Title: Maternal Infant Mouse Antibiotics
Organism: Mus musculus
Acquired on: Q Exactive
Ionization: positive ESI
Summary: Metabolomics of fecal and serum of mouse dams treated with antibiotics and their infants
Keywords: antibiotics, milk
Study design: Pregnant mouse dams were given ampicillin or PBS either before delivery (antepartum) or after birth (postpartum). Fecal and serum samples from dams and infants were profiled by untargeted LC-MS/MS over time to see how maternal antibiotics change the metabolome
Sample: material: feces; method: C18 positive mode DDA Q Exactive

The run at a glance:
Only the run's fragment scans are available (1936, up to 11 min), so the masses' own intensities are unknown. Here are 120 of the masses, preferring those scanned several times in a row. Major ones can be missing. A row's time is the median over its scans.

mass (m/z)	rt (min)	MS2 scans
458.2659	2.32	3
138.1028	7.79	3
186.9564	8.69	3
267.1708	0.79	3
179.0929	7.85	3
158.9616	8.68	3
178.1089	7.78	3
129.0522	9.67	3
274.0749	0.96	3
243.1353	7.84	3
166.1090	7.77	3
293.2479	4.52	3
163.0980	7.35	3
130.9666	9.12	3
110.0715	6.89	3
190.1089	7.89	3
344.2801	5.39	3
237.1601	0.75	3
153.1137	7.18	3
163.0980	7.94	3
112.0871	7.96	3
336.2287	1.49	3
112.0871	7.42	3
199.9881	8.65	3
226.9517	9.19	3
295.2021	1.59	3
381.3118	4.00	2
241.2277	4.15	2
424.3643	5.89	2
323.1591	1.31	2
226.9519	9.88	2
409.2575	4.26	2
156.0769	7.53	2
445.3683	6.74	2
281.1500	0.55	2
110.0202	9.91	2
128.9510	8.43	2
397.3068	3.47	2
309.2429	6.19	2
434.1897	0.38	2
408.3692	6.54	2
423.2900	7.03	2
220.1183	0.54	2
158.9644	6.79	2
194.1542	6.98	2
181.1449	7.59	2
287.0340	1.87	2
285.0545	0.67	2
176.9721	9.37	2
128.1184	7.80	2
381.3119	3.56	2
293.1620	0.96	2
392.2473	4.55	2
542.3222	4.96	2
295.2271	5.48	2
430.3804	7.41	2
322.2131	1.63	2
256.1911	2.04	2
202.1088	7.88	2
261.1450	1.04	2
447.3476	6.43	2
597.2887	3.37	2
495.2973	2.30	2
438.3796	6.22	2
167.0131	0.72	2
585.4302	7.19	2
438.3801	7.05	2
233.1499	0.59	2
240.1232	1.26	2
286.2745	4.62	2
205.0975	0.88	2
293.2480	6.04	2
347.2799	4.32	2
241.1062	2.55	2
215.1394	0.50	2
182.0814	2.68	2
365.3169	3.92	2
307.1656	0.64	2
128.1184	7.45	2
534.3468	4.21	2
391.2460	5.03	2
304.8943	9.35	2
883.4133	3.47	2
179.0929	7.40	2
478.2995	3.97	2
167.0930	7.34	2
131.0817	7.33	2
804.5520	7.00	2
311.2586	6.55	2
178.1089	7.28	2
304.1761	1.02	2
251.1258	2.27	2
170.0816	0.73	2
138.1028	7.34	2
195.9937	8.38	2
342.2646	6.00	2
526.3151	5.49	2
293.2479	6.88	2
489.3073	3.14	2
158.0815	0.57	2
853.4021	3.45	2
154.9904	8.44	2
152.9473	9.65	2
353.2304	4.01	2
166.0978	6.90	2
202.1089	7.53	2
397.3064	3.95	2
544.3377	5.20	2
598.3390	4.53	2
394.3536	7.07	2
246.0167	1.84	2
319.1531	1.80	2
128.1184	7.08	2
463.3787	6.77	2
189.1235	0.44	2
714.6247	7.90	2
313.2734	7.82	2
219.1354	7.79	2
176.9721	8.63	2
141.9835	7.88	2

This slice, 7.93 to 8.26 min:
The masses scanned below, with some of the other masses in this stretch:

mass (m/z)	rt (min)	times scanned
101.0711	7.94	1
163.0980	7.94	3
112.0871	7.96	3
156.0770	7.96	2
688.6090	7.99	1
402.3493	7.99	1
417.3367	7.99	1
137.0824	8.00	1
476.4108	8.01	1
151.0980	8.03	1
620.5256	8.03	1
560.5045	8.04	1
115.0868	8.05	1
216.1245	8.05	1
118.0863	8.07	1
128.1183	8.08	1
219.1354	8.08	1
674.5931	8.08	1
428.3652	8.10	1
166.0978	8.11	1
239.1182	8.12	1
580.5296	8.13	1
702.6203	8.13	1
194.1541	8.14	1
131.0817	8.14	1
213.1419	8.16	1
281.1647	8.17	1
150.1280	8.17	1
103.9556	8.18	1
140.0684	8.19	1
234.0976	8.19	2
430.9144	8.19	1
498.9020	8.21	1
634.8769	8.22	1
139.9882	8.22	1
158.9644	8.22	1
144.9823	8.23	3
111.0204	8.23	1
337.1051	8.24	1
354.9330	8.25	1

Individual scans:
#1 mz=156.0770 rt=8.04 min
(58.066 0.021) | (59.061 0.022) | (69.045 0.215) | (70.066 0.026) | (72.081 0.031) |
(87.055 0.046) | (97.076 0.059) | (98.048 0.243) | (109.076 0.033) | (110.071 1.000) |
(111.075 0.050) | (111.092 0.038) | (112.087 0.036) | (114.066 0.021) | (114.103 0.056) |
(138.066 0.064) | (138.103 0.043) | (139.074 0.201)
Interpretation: Likely histidine, NC(Cc1c[nH]cn1)C(=O)O (C6H9N3O2, [M+H]+). Estimated probability 0.78.
Possible structures for C6H9N3O2 [M+H]+ (probability):
histidine, NC(Cc1c[nH]cn1)C(=O)O 78%
other 22%
Peak formulas, by exact mass:
69.045 C3H5N2+ (C3H5NO2 lost)
87.055 C3H7N2O+ (C3H3NO lost)
97.076 C5H9N2+ (CHNO2 lost)
110.071 C5H8N3+ histidine immonium
138.066 C6H8N3O+ (H2O lost)
139.074 C6H9N3O+•

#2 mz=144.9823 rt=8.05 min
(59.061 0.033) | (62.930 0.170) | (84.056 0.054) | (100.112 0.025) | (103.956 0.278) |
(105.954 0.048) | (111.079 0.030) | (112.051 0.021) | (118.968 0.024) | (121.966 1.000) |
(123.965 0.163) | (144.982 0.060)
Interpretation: Likely inorganic or metal-containing ion. Estimated probability 0.80.

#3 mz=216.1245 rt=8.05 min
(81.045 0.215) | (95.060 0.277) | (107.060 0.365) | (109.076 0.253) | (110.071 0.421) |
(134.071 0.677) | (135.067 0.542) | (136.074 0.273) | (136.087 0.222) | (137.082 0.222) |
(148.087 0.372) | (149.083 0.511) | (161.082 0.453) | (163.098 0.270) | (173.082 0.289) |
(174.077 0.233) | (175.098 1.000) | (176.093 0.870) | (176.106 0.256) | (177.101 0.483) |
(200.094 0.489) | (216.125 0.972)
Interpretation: Ion formula probably C11H14N5+. A better scan would help confirm this. Estimated probability 0.75.
Peak formulas, by exact mass:
81.045 C4H5N2+ (C7H9N3 lost)
95.060 C5H7N2+ (C6H7N3 lost)
107.060 C6H7N2+ (C5H7N3 lost)
109.076 C6H9N2+ (C5H5N3 lost)
110.071 C5H8N3+ (C6H6N2 lost)
134.071 C7H8N3+ (C4H6N2 lost)
135.067 C6H7N4+ (C5H7N lost)
136.074 C6H8N4+•
136.087 C7H10N3+ (C4H4N2 lost)
137.082 C6H9N4+ (C5H5N lost)
148.087 C8H10N3+ (C3H4N2 lost)
149.083 C7H9N4+ (C4H5N lost)
161.082 C8H9N4+ (C3H5N lost)
163.098 C8H11N4+ (C3H3N lost)
173.082 C9H9N4+ (C2H5N lost)
174.077 C8H8N5+ (C3H6 lost)
175.098 C9H11N4+ (C2H3N lost)
176.093 C8H10N5+ (C3H4 lost)
176.106 C9H12N4+•
177.101 C8H11N5+•
200.094 C10H10N5+ (CH4 lost)
216.125 C11H14N5+ (precursor)

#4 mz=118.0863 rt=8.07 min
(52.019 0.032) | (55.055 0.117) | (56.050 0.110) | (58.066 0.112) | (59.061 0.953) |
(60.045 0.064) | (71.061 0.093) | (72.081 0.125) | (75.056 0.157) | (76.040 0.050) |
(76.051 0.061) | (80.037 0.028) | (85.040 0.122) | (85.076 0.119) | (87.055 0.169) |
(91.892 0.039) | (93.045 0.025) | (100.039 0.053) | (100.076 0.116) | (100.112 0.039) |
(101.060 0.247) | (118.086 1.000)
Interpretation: Ion formula C5H12NO2+; adduct and structure open.

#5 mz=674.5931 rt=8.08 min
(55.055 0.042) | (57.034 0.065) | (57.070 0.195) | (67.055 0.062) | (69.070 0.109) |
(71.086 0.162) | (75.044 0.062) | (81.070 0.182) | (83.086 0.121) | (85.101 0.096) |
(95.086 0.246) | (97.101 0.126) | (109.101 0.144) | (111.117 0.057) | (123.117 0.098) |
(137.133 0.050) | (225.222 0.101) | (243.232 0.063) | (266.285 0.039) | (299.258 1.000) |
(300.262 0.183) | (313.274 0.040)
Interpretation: Ion formula probably C39H80NO7+.
Peak formulas, by exact mass:
55.055 C4H7+
57.034 C3H5O+
57.070 C4H9+
67.055 C5H7+
69.070 C5H9+
71.086 C5H11+
75.044 C3H7O2+
81.070 C6H9+
83.086 C6H11+
85.101 C6H13+
95.086 C7H11+
97.101 C7H13+
109.101 C8H13+
111.117 C8H15+
123.117 C9H15+
137.133 C10H17+
225.222 C15H29O+
243.232 C15H31O2+
299.258 C18H35O3+

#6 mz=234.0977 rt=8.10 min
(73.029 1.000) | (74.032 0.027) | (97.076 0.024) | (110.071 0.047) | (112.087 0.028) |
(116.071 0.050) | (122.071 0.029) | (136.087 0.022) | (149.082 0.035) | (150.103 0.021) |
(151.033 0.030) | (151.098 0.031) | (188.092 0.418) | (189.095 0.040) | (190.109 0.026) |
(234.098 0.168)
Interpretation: Ion formula probably C9H16NO6+. Estimated probability 0.54.
Possible structures for C9H15NO6 [M+H]+ (probability):
2-[bis(2-formyloxyethyl)amino]ethyl formate, O=COCCN(CCOC=O)CCOC=O 26%
other 74%
Peak formulas, by exact mass:
73.029 C3H5O2+ (C6H11NO4 lost)
116.071 C5H10NO2+ (C4H6O4 lost)
188.092 C8H14NO4+ (CH2O2 lost)
234.098 C9H16NO6+ (precursor)

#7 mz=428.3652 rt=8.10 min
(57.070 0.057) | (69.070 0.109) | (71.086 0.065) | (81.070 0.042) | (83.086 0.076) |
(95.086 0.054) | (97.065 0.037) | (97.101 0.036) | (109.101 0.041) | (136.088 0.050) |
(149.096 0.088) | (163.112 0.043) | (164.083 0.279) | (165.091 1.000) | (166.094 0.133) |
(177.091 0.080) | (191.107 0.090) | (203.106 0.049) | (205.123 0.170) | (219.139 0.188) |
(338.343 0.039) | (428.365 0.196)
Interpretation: Fragments with one fitting formula: 165.091 C10H13O2+, 149.096 C10H13O+, 95.086 C7H11+, 83.086 C6H11+, 71.086 C5H11+, 69.070 C5H9+, 57.070 C4H9+. No confident formula. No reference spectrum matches. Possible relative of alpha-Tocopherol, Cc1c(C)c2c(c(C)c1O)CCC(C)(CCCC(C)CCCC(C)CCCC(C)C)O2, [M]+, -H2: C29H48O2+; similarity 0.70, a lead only.

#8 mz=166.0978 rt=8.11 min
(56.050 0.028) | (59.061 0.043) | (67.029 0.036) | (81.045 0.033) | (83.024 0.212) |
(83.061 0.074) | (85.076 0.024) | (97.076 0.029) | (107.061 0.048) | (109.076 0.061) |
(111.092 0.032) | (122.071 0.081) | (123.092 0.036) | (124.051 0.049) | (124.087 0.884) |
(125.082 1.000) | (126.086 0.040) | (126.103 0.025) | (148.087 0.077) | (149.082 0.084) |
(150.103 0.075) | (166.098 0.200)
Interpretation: C8H12N3O+; most likely C8H11N3O as [M+H]+. No structure assigned. Estimated probability 0.87.
Possible structures for C8H11N3O [M+H]+ (probability):
N-(2,5-dimethylpyrimidin-4-yl)acetamide, CC(=O)Nc1nc(C)ncc1C (in silico) 9%
CC(=O)Nc1cnc(C)nc1C (in silico) 4%
CC(=O)Nc1nc(C)cnc1C (in silico) 4%
other 83%
Peak formulas, by exact mass:
59.061 C2H7N2+ (C6H5NO lost)
83.024 C3H3N2O+ (C5H9N lost)
83.061 C4H7N2+ (C4H5NO lost)
107.061 C6H7N2+ (C2H5NO lost)
109.076 C6H9N2+ (C2H3NO lost)
122.071 C6H8N3+ (C2H4O lost)
124.051 C5H6N3O+ (C3H6 lost)
124.087 C6H10N3+ (C2H2O lost)
148.087 C8H10N3+ (H2O lost)
166.098 C8H12N3O+ (precursor)

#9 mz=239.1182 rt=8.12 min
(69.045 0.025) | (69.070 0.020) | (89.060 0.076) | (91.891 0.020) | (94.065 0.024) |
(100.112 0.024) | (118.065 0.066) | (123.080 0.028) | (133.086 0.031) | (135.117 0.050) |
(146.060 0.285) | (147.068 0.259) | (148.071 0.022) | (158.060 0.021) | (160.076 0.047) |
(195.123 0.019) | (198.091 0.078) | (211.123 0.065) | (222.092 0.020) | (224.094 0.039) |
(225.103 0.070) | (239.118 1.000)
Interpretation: C15H15N2O+; most likely C15H14N2O as [M+H]+. No structure assigned. Estimated probability 0.88.
Possible structures for C15H14N2O [M+H]+ (probability):
1-methyl-3-(pyridin-4-ylmethyl)-3H-indol-2-one, CN1C(=O)C(Cc2ccncc2)c2ccccc21 10%
1-methyl-3-(pyridin-3-ylmethyl)-3H-indol-2-one, CN1C(=O)C(Cc2cccnc2)c2ccccc21 3%
other 87%
Peak formulas, by exact mass:
69.045 C3H5N2+ (C12H10O lost)
69.070 C5H9+ (C10H6N2O lost)
94.065 C6H8N+ (C9H7NO lost)
118.065 C8H8N+ (C7H7NO lost)
123.080 C8H11O+ (C7H4N2 lost)
146.060 C9H8NO+ (C6H7N lost)
147.068 C9H9NO+•
158.060 C10H8NO+ (C5H7N lost)
160.076 C10H10NO+ (C5H5N lost)
198.091 C13H12NO+ (C2H3N lost)
211.123 C14H15N2+ (CO lost)
222.092 C15H12NO+ (NH3 lost)
224.094 C14H12N2O+•
225.103 C14H13N2O+ (CH2 lost)
239.118 C15H15N2O+ (precursor)

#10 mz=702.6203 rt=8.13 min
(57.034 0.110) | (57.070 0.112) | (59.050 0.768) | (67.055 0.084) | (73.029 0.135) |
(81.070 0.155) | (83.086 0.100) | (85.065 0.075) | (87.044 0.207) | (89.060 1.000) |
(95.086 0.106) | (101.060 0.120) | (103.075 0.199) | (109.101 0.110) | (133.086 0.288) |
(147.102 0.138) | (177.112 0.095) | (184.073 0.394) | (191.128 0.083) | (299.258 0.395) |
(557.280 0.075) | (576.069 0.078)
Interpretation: Fragments with one fitting formula: 147.102 C7H15O3+, 133.086 C6H13O3+, 109.101 C8H13+, 103.075 C5H11O2+, 101.060 C5H9O2+, 95.086 C7H11+, 89.060 C4H9O2+, 87.044 C4H7O2+, 85.065 C5H9O+, 83.086 C6H11+, 81.070 C6H9+, 73.029 C3H5O2+, 67.055 C5H7+, 59.050 C3H7O+, 57.070 C4H9+, 57.034 C3H5O+. Often a marker: 133.086 (polyethylene glycol unit), 89.060 (polyethylene glycol unit); isomers are possible. No confident formula. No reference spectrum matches.

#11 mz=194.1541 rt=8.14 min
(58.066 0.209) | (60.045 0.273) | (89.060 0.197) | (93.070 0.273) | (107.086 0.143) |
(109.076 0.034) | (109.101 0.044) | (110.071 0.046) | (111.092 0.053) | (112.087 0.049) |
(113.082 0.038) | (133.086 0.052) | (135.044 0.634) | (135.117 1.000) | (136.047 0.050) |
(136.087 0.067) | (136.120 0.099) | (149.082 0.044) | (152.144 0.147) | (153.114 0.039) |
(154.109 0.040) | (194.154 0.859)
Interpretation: C12H20NO+; most likely C12H19NO as [M+H]+. No structure assigned. Estimated probability 0.83.
Possible structures for C12H19NO [M+H]+ (probability):
N-(1-adamantyl)acetamide, CC(=O)NC12CC3CC(CC(C3)C1)C2 6%
N-(4,7,7-trimethyl-3-bicyclo[4.1.0]hept-4-enyl)acetamide, CC(=O)NC1CC2C(C=C1C)C2(C)C 4%
other 90%
Peak formulas, by exact mass:
58.066 C3H8N+ (C9H12O lost)
60.045 C2H6NO+ (C10H14 lost)
93.070 C7H9+ (C5H11NO lost)
107.086 C8H11+ (C4H9NO lost)
109.101 C8H13+ (C4H7NO lost)
135.117 C10H15+ (C2H5NO lost)
152.144 C10H18N+ (C2H2O lost)
194.154 C12H20NO+ (precursor)

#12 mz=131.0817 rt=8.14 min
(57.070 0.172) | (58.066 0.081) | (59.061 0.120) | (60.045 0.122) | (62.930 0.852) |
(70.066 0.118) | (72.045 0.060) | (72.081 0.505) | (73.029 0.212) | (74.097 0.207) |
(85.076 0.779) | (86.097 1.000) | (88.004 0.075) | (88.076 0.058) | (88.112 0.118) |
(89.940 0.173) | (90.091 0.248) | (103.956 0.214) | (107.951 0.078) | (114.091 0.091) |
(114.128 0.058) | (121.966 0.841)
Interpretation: C5H11N2O2+; most likely C5H10N2O2 as [M+H]+. No structure assigned. Some main peaks are unassigned, so the spectrum may be mixed.

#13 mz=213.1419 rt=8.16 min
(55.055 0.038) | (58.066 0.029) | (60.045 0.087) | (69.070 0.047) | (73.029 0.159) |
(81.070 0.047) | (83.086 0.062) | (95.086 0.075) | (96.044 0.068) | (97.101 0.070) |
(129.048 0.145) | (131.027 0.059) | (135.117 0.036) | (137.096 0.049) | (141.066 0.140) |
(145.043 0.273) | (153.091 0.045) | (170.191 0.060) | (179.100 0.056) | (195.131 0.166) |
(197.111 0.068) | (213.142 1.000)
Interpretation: Neutral losses: H2O to 195.131. Fragments with one fitting formula: 135.117 C10H15+, 97.101 C7H13+, 95.086 C7H11+, 83.086 C6H11+, 81.070 C6H9+, 69.070 C5H9+, 58.066 C3H8N+, 55.055 C4H7+. No confident formula. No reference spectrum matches.

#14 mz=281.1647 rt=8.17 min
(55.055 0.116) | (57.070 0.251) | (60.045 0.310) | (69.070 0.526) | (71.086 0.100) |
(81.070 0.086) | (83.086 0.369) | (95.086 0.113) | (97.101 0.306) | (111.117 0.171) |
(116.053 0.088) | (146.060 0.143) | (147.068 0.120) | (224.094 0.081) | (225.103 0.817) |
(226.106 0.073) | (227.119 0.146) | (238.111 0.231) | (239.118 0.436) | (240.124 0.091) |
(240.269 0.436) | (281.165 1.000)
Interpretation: Ion formula probably C18H21N2O+. A better scan would help confirm this. Estimated probability 0.87.
Peak formulas, by exact mass:
55.055 C4H7+
57.070 C4H9+
60.045 C2H6NO+
69.070 C5H9+
71.086 C5H11+
81.070 C6H9+
83.086 C6H11+ (C12H10N2O lost)
95.086 C7H11+ (C11H10N2O lost)
97.101 C7H13+ (C11H8N2O lost)
111.117 C8H15+ (C10H6N2O lost)
146.060 C9H8NO+ (C9H13N lost)
147.068 C9H9NO+•
225.103 C14H13N2O+ (C4H8 lost)
227.119 C14H15N2O+ (C4H6 lost)
238.111 C15H14N2O+•
239.118 C15H15N2O+ (C3H6 lost)
281.165 C18H21N2O+ (precursor)

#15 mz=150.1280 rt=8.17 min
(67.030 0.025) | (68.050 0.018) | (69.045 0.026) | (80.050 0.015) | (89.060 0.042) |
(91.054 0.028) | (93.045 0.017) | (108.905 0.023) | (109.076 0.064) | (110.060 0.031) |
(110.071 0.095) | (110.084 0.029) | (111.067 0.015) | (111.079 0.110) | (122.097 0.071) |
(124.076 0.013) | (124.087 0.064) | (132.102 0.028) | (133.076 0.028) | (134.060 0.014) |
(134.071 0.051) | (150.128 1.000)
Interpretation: Ion formula probably C10H16N+.

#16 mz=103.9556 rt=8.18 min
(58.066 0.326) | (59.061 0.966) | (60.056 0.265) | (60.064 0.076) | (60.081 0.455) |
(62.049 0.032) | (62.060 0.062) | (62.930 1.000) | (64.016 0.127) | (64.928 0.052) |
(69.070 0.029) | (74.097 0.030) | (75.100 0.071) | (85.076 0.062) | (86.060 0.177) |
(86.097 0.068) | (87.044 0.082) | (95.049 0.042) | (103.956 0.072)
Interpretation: No confident formula. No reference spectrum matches.

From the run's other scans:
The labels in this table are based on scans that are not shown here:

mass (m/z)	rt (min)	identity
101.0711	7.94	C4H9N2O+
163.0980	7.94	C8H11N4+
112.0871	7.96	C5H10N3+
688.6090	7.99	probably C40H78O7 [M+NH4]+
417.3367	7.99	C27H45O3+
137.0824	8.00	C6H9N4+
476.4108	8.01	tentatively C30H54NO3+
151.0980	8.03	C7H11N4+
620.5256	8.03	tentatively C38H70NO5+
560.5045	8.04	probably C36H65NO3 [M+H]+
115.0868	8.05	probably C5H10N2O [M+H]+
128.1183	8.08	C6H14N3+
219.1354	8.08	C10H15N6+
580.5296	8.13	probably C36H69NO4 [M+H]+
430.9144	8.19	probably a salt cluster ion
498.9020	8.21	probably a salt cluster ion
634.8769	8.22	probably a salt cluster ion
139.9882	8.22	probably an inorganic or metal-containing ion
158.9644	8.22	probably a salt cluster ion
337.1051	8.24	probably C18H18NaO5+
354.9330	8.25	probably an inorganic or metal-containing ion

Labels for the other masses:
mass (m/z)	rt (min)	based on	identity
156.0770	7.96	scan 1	likely histidine, C6H9N3O2 [M+H]+
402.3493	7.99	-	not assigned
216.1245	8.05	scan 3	tentatively C11H14N5+
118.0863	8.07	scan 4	probably C5H12NO2+
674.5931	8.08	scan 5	tentatively C39H80NO7+
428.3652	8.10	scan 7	not assigned
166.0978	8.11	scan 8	probably C8H11N3O [M+H]+
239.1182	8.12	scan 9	probably C15H14N2O [M+H]+
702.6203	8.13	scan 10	not assigned
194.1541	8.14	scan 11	probably C12H19NO [M+H]+
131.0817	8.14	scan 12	probably C5H10N2O2 [M+H]+ (the spectrum may be mixed)
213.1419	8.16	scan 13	not assigned
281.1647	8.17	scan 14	tentatively C18H21N2O+
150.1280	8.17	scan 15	tentatively C10H16N+
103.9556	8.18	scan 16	not assigned
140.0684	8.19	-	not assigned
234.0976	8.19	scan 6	tentatively C9H16NO6+
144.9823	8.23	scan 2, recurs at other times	probably an inorganic or metal-containing ion (perhaps background, or a peak's tail)
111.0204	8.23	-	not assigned